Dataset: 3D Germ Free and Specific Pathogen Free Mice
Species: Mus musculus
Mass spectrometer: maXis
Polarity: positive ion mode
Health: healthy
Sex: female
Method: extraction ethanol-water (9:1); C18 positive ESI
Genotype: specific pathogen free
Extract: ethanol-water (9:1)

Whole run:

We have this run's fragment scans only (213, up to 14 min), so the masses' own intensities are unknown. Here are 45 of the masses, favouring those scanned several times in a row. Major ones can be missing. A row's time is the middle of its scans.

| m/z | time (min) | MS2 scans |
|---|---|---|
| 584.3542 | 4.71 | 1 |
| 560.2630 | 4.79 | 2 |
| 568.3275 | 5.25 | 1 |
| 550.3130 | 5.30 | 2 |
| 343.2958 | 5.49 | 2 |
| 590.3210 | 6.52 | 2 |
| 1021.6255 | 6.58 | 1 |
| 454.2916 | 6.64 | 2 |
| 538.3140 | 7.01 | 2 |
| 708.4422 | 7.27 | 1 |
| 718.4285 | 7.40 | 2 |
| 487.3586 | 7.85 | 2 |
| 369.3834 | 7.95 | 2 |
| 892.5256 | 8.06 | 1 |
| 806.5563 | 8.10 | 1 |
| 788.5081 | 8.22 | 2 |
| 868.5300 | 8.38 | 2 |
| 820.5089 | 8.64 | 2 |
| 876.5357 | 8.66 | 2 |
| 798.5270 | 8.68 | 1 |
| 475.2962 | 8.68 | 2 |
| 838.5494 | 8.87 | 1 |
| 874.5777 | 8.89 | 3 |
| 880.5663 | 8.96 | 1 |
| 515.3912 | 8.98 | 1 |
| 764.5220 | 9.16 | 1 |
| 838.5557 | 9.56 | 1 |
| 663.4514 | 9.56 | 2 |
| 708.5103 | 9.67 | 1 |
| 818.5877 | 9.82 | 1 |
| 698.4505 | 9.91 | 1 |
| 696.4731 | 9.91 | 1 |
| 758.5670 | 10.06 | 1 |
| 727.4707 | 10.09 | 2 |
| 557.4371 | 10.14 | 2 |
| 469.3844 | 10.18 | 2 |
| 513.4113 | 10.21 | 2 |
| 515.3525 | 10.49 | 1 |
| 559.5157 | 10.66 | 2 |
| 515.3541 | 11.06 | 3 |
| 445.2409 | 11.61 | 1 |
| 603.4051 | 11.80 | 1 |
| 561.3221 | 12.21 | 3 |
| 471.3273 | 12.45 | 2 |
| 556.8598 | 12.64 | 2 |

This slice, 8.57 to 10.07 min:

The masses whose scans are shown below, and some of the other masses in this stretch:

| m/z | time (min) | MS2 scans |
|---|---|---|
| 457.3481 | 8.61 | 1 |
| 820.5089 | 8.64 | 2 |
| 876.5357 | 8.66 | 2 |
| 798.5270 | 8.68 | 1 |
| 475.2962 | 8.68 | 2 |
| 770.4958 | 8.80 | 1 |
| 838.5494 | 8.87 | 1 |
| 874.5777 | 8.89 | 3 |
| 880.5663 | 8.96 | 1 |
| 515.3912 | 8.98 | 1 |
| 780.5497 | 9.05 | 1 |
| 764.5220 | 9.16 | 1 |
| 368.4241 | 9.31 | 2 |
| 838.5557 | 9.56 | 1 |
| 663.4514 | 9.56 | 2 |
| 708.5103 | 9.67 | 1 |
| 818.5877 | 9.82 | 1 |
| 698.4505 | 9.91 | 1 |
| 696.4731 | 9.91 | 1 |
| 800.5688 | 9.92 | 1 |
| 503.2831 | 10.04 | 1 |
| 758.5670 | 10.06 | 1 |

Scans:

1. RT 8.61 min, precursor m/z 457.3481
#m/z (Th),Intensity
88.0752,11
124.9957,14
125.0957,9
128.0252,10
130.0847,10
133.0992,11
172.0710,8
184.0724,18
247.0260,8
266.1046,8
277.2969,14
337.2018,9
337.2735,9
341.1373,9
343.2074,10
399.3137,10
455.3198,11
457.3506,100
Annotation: Small ions: 172.0710 C6H10N3O3+, 88.0752 C4H10NO+.

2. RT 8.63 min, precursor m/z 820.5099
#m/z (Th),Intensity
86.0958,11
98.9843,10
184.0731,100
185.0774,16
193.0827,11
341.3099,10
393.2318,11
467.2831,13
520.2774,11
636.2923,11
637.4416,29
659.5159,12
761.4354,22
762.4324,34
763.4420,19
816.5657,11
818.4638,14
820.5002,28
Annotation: Tentative composition C43H76NNaO10P+. (p = 0.81). Class: Glycerophospholipids. This ion alone may not settle the call.
Peak assignments: 820.5002 = C43H76NNaO10P+ (precursor) | 763.4420 = C39H67NNaO10P+• | 762.4324 = C39H66NNaO10P+ (loss of C4H10) | 761.4354 = C40H67NaO10P+ (loss of C3H9N) | 636.2923 = C30H48NNaO10P+ | 193.0827 = C9H14NaO3+ | 86.0958 = C5H12N+

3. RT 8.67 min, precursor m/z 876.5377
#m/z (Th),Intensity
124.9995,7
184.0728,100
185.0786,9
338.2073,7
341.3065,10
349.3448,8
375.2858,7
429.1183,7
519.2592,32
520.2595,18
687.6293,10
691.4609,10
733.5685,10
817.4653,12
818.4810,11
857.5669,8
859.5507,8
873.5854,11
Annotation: Tentatively the lipid PC 40:9;O3 (C48H78NO11P, [M+H]+). (p = 0.64).
Peak assignments: 817.4653 = C45H70O11P+ (loss of C3H9N) | 520.2595 = C28H41O7P+• | 349.3448 = C24H45O+ | 341.3065 = C21H41O3+ | 338.2073 = C15H33NO5P+ | 124.9995 = C2H6O4P+

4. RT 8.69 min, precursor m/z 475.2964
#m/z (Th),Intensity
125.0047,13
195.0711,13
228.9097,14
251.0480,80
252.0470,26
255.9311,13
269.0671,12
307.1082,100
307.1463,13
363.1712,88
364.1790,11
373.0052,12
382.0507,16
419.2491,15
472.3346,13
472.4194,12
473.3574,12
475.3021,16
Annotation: Ion C28H44O4P+, likely [M+H]+ of C28H43O4P; structure open.

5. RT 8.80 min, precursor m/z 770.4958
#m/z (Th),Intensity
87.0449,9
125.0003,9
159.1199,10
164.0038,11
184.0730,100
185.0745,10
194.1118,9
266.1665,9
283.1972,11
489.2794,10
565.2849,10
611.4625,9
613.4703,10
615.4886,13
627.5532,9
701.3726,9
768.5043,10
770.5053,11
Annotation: Tentatively the lipid PS 35:4 (C41H72NO10P, [M+H]+). (p = 0.57).
Peak assignments: 770.5053 = C41H73NO10P+ (precursor) | 615.4886 = C39H68O3P+ | 489.2794 = C21H46O10P+ | 125.0003 = C2H6O4P+ | 87.0449 = C4H7O2+

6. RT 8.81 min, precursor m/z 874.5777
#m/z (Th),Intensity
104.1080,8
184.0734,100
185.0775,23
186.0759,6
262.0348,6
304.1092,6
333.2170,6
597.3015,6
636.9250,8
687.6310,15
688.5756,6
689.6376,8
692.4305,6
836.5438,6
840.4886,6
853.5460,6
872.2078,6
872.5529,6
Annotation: Ion C46H85NO12P+, likely [M+H]+ of C46H84NO12P; structure open. (p = 0.74).
Peak assignments: 687.6310 = C45H83O4+ | 597.3015 = C27H50O12P+ | 333.2170 = C17H34O4P+ | 304.1092 = C16H19NO3P+ | 262.0348 = C12H8NO6+

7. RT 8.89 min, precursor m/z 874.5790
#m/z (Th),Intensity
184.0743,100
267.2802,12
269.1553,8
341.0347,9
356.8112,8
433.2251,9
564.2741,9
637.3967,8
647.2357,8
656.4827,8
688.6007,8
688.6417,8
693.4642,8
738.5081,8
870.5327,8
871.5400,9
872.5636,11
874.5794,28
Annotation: Tentative composition C46H85NO12P+. (p = 0.69).
Peak assignments: 874.5794 = C46H85NO12P+ (precursor) | 738.5081 = C41H73NO8P+ | 656.4827 = C33H71NO9P+

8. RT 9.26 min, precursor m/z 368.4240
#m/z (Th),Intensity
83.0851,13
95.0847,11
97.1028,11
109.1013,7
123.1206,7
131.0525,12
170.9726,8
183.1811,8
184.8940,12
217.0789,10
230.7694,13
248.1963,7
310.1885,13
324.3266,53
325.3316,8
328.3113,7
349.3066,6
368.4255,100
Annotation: Tentative composition C25H54N+. A better scan would help confirm this.

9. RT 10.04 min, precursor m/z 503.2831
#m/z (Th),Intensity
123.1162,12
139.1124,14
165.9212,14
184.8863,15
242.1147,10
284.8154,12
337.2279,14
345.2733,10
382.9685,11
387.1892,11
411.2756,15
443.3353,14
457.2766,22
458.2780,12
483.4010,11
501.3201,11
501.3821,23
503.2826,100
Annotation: Losses from the precursor: CH2O2 to 457.2766. Small ions: 139.1124 C9H15O+, 123.1162 C9H15+.

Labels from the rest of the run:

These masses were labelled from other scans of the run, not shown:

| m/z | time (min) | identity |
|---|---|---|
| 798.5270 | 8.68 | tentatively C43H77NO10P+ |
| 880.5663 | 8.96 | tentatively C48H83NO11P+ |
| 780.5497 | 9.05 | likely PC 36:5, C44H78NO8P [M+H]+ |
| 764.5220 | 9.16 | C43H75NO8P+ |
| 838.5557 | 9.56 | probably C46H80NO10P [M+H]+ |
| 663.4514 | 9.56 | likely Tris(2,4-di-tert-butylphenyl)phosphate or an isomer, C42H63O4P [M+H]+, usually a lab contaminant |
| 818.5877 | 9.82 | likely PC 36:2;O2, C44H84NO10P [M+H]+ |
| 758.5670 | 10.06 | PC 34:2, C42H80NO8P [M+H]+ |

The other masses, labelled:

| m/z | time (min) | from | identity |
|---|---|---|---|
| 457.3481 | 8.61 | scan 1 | no label |
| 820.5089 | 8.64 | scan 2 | tentatively C43H76NNaO10P+ |
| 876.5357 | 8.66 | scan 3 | tentatively PC 40:9;O3, C48H78NO11P [M+H]+ |
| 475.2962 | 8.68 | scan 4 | probably C28H43O4P [M+H]+ |
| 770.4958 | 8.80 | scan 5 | tentatively PS 35:4, C41H72NO10P [M+H]+ |
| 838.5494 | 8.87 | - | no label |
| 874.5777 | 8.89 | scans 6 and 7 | probably C46H84NO12P [M+H]+ |
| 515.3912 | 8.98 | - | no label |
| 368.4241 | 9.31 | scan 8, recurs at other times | tentatively C25H54N+ (perhaps background, or a peak's tail) |
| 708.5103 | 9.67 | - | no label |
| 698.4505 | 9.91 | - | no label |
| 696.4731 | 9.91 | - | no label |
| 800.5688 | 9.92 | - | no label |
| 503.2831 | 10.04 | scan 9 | no label |